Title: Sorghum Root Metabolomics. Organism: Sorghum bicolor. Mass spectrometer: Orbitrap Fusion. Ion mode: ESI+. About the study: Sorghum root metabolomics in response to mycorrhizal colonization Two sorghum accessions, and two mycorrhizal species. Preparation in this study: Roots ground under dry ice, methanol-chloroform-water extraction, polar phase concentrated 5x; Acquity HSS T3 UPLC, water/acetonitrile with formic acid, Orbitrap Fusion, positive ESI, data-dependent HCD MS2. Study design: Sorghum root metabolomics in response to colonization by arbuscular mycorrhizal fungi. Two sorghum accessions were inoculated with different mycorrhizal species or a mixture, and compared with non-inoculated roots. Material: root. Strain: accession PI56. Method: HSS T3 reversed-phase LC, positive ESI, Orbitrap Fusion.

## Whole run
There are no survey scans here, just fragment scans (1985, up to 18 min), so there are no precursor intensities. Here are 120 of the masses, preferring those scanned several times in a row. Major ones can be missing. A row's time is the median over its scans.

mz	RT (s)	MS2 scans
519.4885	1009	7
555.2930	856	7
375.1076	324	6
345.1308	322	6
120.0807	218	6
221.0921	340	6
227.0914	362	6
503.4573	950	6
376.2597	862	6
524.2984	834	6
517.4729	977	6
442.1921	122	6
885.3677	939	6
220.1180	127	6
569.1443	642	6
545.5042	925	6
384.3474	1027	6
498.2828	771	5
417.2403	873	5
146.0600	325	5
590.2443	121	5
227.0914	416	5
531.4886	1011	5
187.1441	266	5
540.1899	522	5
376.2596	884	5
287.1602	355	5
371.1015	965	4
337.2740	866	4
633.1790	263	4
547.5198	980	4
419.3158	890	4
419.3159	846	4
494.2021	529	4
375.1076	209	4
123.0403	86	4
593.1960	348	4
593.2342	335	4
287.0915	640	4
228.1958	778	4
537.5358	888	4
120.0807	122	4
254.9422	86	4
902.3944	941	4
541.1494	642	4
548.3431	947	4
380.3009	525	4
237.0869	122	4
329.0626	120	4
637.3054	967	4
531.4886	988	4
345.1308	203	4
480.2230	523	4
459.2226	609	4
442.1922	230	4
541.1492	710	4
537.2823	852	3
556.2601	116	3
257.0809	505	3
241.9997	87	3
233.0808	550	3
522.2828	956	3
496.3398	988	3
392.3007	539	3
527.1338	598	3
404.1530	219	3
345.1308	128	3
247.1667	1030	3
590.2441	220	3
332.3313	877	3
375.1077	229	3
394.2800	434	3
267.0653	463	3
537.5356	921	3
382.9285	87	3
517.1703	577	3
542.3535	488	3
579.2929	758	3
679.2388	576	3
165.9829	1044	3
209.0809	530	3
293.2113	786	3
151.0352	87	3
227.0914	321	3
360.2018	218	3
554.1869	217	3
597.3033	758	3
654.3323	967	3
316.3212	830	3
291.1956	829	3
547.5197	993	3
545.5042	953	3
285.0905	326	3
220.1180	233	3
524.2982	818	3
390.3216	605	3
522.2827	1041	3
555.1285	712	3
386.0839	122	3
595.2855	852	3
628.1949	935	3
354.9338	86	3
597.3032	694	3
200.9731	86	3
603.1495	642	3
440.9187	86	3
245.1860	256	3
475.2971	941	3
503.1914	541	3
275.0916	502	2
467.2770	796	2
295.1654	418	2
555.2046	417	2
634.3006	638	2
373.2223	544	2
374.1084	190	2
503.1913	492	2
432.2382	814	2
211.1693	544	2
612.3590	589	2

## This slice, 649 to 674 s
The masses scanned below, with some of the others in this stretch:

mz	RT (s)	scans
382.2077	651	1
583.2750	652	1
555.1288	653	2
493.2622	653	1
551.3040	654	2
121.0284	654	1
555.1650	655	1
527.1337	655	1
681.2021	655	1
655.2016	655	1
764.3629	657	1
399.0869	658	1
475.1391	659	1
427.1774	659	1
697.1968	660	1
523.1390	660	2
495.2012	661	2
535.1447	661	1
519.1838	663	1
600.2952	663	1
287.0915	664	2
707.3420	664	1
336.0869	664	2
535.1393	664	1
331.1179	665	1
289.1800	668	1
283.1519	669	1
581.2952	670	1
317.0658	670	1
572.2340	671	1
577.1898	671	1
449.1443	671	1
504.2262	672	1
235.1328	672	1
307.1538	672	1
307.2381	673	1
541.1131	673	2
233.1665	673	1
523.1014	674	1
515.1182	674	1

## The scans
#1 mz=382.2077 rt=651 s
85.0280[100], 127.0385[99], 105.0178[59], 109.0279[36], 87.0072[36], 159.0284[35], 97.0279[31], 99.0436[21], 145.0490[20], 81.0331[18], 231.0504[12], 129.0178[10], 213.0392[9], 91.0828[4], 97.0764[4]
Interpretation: C16H32NO9+; most likely C16H28O9 as [M+NH4]+. No structure assigned. Likely class: Fatty Acyls.
Peak assignments: 81.0331 C5H5O+; 85.0280 C4H5O2+; 87.0072 C3H3O3+; 97.0279 C5H5O2+; 99.0436 C5H7O2+; 105.0178 C3H5O4+; 109.0279 C6H5O2+; 127.0385 C6H7O3+; 129.0178 C5H5O4+; 145.0490 C6H9O4+; 159.0284 C6H7O5+

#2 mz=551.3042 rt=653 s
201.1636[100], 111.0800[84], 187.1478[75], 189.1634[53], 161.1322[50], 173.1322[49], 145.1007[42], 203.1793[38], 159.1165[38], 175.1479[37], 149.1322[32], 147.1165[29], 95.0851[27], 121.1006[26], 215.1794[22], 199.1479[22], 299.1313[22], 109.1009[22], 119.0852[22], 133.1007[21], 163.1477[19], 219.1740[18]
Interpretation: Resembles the [M+H]+ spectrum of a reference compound (C=C(C)C1CCC2(C(=O)O)CCC3(C)C(CCC4C5(C)CCC(=O)C(C)(C)C5C(O)CC43C)C12, m/z 471.3469); the precursor differs by +O3S. That gives C30H46O7S ([M+H]+). The link is tentative.
Peak assignments: 95.0851 C7H11+; 109.1009 C8H13+; 119.0852 C9H11+; 121.1006 C9H13+; 133.1007 C10H13+; 145.1007 C11H13+; 147.1165 C11H15+; 149.1322 C11H17+; 159.1165 C12H15+; 161.1322 C12H17+; 163.1477 C12H19+; 173.1322 C13H17+; 175.1479 C13H19+; 187.1478 C14H19+; 189.1634 C14H21+; 199.1479 C15H19+; 201.1636 C15H21+; 203.1793 C15H23+; 215.1794 C16H23+; 219.1740 C15H23O+; 299.1313 C15H23O4S+

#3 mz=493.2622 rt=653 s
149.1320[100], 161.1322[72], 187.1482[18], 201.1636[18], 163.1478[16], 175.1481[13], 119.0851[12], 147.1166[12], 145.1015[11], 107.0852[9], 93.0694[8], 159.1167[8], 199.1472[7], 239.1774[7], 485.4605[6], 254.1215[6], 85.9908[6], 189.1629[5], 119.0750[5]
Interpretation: By mass alone: 163.1478 C12H19+, 161.1322 C12H17+, 159.1167 C12H15+, 149.1320 C11H17+, 147.1166 C11H15+, 119.0851 C9H11+, 107.0852 C8H11+, 93.0694 C7H9+.

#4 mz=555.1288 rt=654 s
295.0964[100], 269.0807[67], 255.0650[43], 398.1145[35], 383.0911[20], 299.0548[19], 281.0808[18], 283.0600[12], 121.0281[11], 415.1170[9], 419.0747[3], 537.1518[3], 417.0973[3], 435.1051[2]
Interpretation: Tentative formulas, best first: C31H23O10+ 0.88. Top candidate: [M+H]+ of C31H22O10. Under C31H23O10+: assigned ions: 415.1170 C25H19O6+, 383.0911 C24H15O5+, 299.0548 C16H11O6+, 295.0964 C18H15O4+, 283.0600 C16H11O5+, 281.0808 C17H13O4+, 269.0807 C16H13O4+, 255.0650 C15H11O4+, 121.0281 C7H5O2+.

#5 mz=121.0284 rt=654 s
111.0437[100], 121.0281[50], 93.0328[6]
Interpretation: The ion is C7H5O2+.

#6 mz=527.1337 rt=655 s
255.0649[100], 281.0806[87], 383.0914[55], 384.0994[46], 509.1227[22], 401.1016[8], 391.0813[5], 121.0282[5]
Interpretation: C30H23O9+; most likely C30H22O9 as [M+H]+. No structure assigned.
Peak assignments: 121.0282 C7H5O2+; 255.0649 C15H11O4+; 281.0806 C17H13O4+; 383.0914 C24H15O5+; 391.0813 C22H15O7+; 401.1016 C24H17O6+; 509.1227 C30H21O8+

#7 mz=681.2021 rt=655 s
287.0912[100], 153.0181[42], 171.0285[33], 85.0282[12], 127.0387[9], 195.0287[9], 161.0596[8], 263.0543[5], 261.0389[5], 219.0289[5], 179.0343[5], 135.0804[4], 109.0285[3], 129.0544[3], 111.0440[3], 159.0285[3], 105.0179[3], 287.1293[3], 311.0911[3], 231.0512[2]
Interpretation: The ion is C31H37O17+. Likely class: Flavonoids.
Peak assignments: 85.0282 C4H5O2+; 127.0387 C6H7O3+; 153.0181 C7H5O4+; 161.0596 C10H9O2+; 171.0285 C7H7O5+; 179.0343 C9H7O4+; 195.0287 C9H7O5+; 219.0289 C11H7O5+; 261.0389 C13H9O6+; 263.0543 C13H11O6+; 287.0912 C16H15O5+

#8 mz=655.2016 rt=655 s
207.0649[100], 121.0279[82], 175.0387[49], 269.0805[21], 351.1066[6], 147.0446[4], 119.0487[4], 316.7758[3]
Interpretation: The ion is C33H35O14+.
Peak assignments: 119.0487 C8H7O+; 121.0279 C7H5O2+; 147.0446 C9H7O2+; 175.0387 C10H7O3+; 207.0649 C11H11O4+; 269.0805 C16H13O4+; 351.1066 C17H19O8+

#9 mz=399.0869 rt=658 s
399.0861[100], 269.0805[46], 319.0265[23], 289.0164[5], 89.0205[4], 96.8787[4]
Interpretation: Tentative formulas, best first: C19H20NaO6S+ 0.12.

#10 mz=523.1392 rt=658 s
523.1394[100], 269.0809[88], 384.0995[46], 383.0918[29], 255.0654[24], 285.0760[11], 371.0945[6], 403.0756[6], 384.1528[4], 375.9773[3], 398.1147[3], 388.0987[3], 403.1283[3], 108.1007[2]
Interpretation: Tentative composition C31H23O8+.
Peak assignments: 255.0654 C15H11O4+; 269.0809 C16H13O4+; 285.0760 C16H13O5+; 523.1394 C31H23O8+ precursor

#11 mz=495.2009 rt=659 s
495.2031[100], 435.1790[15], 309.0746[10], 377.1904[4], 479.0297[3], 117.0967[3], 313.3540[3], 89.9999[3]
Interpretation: Tentative formulas, best first: C20H35N2O10S+ 0.25. Precursor loses C2H4O2 to 435.1790.

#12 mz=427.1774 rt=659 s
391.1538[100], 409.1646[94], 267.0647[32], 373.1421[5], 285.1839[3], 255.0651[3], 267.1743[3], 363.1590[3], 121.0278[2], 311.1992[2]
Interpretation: Tentative formulas, best first: C19H32NaO7S+ 0.22. Precursor loses H2O to 409.1646.

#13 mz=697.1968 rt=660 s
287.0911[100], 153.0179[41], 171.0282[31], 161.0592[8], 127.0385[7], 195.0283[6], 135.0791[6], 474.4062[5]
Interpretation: C31H37O18+; most likely C31H36O18 as [M+H]+. No structure assigned.
Possible structures for C31H36O18 [M+H]+ (probability): COc1ccc(C2CC(=O)c3c(O)cc(OC4OC(CO)C(O)C(O)C4OC4OC(COC(=O)CC(=O)O)C(O)C(O)C4O)cc3O2)cc1 (in silico), p=0.11; not listed, p=0.89
Peak assignments: 127.0385 C6H7O3+; 135.0791 C9H11O+; 153.0179 C7H5O4+; 161.0592 C10H9O2+; 171.0282 C7H7O5+; 195.0283 C9H7O5+; 287.0911 C16H15O5+

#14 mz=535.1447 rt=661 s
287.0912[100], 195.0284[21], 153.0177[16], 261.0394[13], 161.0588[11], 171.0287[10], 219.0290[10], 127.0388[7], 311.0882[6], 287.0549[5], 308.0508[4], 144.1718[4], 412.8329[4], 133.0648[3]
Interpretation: C25H27O13+; most likely C25H26O13 as [M+H]+. No structure assigned. Likely class: Flavonoids.
Possible structures for C25H26O13 [M+H]+ (probability): COc1ccc(C2CC(=O)c3c(O)cc(OC4OC(COC(=O)CC(=O)O)C(O)C(O)C4O)cc3O2)cc1 (in silico), p=0.13; COc1ccc2c(c1)OC1c3c(O)cc(OC4OC(COC(=O)CC(=O)O)C(O)C(O)C4O)cc3OCC21, p=0.05; COc1ccc(C2=COc3cc(OC4OC(COC(=O)CC(=O)O)C(O)C(O)C4O)cc(O)c3C2O)cc1, p=0.04; not listed, p=0.78
Peak assignments: 127.0388 C6H7O3+; 153.0177 C7H5O4+; 161.0588 C10H9O2+; 171.0287 C7H7O5+; 195.0284 C9H7O5+; 219.0290 C11H7O5+; 261.0394 C13H9O6+; 287.0549 C15H11O6+; 287.0912 C16H15O5+

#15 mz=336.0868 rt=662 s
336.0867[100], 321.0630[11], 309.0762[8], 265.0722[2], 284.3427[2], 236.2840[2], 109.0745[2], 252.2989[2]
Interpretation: The ion is C19H14NO5+. This scan alone may not settle the call.

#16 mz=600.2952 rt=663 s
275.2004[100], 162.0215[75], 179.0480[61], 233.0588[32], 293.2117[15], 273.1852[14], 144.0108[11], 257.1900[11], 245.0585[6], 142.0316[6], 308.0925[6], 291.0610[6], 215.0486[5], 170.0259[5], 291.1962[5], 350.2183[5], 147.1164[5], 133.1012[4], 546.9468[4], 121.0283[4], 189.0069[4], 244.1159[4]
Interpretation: C28H46N3O9S+; most likely C28H45N3O9S as [M+H]+. No structure assigned. Likely class: Carboxylic acids and derivatives.
Peak assignments: 133.1012 C10H13+; 142.0316 C6H8NOS+; 144.0108 C5H6NO2S+; 147.1164 C11H15+; 162.0215 C5H8NO3S+; 170.0259 C7H8NO2S+; 257.1900 C18H25O+; 275.2004 C18H27O2+

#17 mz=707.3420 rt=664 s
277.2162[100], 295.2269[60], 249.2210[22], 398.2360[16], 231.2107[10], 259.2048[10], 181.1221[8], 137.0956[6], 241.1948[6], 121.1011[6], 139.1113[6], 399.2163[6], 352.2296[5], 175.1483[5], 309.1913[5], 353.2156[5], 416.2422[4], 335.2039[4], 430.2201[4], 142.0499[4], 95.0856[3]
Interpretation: By mass alone: 139.1113 C9H15O+, 137.0956 C9H13O+, 121.1011 C9H13+.

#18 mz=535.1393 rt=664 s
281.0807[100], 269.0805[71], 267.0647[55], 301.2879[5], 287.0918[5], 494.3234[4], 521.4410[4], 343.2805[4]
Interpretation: Tentative formulas, best first: C32H23O8+ 0.63. Under C32H23O8+: fragment formulas: 281.0807 C17H13O4+, 269.0805 C16H13O4+, 267.0647 C16H11O4+.

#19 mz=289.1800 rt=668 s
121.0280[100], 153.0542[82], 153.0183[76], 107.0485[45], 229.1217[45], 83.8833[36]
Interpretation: Tentative composition C18H25O3+.
Possible structures for C18H24O3 [M+H]+ (probability): 4-[(2E)-3,7-dimethylocta-2,6-dienoxy]-3-methoxybenzaldehyde, COc1cc(C=O)ccc1OCC=C(C)CCC=C(C)C, p=0.22; 2-(3,7-dimethylocta-2,6-dienoxy)-6-methoxybenzaldehyde, COc1cccc(OCC=C(C)CCC=C(C)C)c1C=O, p=0.07; 1-[2,4-bis(3-methylbut-2-enoxy)phenyl]ethanone, CC(=O)c1ccc(OCC=C(C)C)cc1OCC=C(C)C, p=0.06; not listed, p=0.65
Peak assignments: 107.0485 C7H7O+; 121.0280 C7H5O2+; 153.0542 C8H9O3+; 229.1217 C15H17O2+

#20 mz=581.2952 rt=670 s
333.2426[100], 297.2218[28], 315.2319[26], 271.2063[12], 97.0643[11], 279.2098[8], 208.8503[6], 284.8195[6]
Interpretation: C30H45O11+; most likely C30H44O11 as [M+H]+. No structure assigned.

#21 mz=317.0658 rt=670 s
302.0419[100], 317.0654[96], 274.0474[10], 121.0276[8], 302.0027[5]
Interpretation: The ion is C16H13O7+.
Peak assignments: 121.0276 C7H5O2+; 302.0419 C15H10O7+•; 317.0654 C16H13O7+ precursor

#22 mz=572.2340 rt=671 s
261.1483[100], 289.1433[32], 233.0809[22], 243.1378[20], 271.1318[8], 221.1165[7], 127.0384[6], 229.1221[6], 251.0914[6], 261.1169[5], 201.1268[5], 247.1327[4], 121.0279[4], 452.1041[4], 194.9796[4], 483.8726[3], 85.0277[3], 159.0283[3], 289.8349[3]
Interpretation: C26H38NO13+; most likely C26H34O13 as [M+NH4]+. No structure assigned.
Peak assignments: 127.0384 C6H7O3+; 201.1268 C14H17O+; 221.1165 C13H17O3+; 229.1221 C15H17O2+; 233.0809 C13H13O4+; 243.1378 C16H19O2+; 247.1327 C15H19O3+; 251.0914 C13H15O5+; 261.1483 C16H21O3+; 271.1318 C17H19O3+; 289.1433 C17H21O4+

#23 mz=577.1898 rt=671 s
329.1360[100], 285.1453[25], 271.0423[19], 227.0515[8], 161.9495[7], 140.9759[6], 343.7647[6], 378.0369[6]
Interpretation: Comes out with scan 22, and the two masses fit one molecule, C26H34O13, as [M+NH4]+ there and [M+Na]+ here. So this ion is probably C26H34NaO13+.
Peak assignments: 227.0515 C8H12NaO6+; 271.0423 C9H12NaO8+; 285.1453 C16H22NaO3+; 329.1360 C17H22NaO5+

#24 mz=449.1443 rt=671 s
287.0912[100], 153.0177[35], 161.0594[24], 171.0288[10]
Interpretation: Likely Isosakuranin, COc1ccc(C2CC(=O)c3c(O)cc(OC4OC(CO)C(O)C(O)C4O)cc3O2)cc1 or a close isomer (C22H24O10, [M+H]+). Likely class: Flavonoids.
Possible structures for C22H24O10 [M+H]+ (probability): Isosakuranin, COc1ccc(C2CC(=O)c3c(O)cc(OC4OC(CO)C(O)C(O)C4O)cc3O2)cc1, p=0.10; not listed, p=0.90
Peak assignments: 153.0177 C7H5O4+; 161.0594 C10H9O2+; 171.0288 C7H7O5+; 287.0912 C16H15O5+

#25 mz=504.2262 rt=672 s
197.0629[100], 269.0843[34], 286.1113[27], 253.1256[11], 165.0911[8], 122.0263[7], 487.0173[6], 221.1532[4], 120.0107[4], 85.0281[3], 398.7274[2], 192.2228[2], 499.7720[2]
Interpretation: Tentative composition C23H38NO9S+.
Peak assignments: 122.0263 C3H8NO2S+; 165.0911 C10H13O2+; 197.0629 C10H13O2S+; 221.1532 C14H21O2+; 253.1256 C14H21O2S+; 269.0843 C13H17O4S+

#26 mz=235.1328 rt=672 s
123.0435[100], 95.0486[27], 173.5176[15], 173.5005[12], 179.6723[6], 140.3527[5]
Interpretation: C14H19O3+; most likely C14H18O3 as [M+H]+. No structure assigned.
Possible structures for C14H18O3 [M+H]+ (probability): (4-formylphenyl) heptanoate, CCCCCCC(=O)Oc1ccc(C=O)cc1, p=0.13; not listed, p=0.87
Peak assignments: 95.0486 C6H7O+; 123.0435 C7H7O2+

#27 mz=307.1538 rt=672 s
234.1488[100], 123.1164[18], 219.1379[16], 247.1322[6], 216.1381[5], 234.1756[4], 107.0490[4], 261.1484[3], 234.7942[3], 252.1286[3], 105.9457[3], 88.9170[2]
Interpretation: Tentative composition C17H23O5+. This ion alone may not settle the call. Some main peaks are unassigned, so the spectrum may be mixed.

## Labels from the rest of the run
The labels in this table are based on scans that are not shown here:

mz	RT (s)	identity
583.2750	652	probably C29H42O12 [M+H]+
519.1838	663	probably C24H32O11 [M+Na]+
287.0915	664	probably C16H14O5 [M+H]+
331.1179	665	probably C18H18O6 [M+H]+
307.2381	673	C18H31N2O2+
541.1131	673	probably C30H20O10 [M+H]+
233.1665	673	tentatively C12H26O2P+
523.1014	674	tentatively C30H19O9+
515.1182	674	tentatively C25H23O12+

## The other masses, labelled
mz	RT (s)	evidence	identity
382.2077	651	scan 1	probably C16H28O9 [M+NH4]+
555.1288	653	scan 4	unknown
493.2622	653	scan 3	unknown
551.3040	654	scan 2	probably C30H46O7S [M+H]+
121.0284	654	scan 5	probably C7H5O2+
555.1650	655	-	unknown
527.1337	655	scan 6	probably C30H22O9 [M+H]+
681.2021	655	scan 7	C31H37O17+
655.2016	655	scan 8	C33H35O14+
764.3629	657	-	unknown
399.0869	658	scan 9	unknown
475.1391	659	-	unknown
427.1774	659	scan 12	unknown
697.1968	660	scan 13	probably C31H36O18 [M+H]+
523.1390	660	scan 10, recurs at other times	tentatively C31H23O8+ (perhaps background, or a peak's tail)
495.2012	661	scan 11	unknown
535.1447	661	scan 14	probably C25H26O13 [M+H]+
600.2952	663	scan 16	probably C28H45N3O9S [M+H]+
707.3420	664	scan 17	unknown
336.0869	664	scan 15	probably C19H14NO5+
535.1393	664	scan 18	unknown
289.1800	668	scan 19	tentatively C18H25O3+
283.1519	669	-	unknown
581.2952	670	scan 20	probably C30H44O11 [M+H]+
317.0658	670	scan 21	C16H13O7+
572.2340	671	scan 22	probably C26H34O13 [M+NH4]+
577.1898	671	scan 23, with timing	probably [M+Na]+ of the molecule that gives 572.2340 (C26H34O13)
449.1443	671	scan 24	likely Isosakuranin or an isomer, C22H24O10 [M+H]+
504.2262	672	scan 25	tentatively C23H38NO9S+
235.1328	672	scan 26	probably C14H18O3 [M+H]+
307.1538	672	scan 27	tentatively C17H23O5+ (the spectrum may be mixed)

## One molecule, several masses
- At 671 s, 2 masses probably come from one molecule, C26H34O13: 572.2340 [M+NH4]+ and 577.1898 [M+Na]+.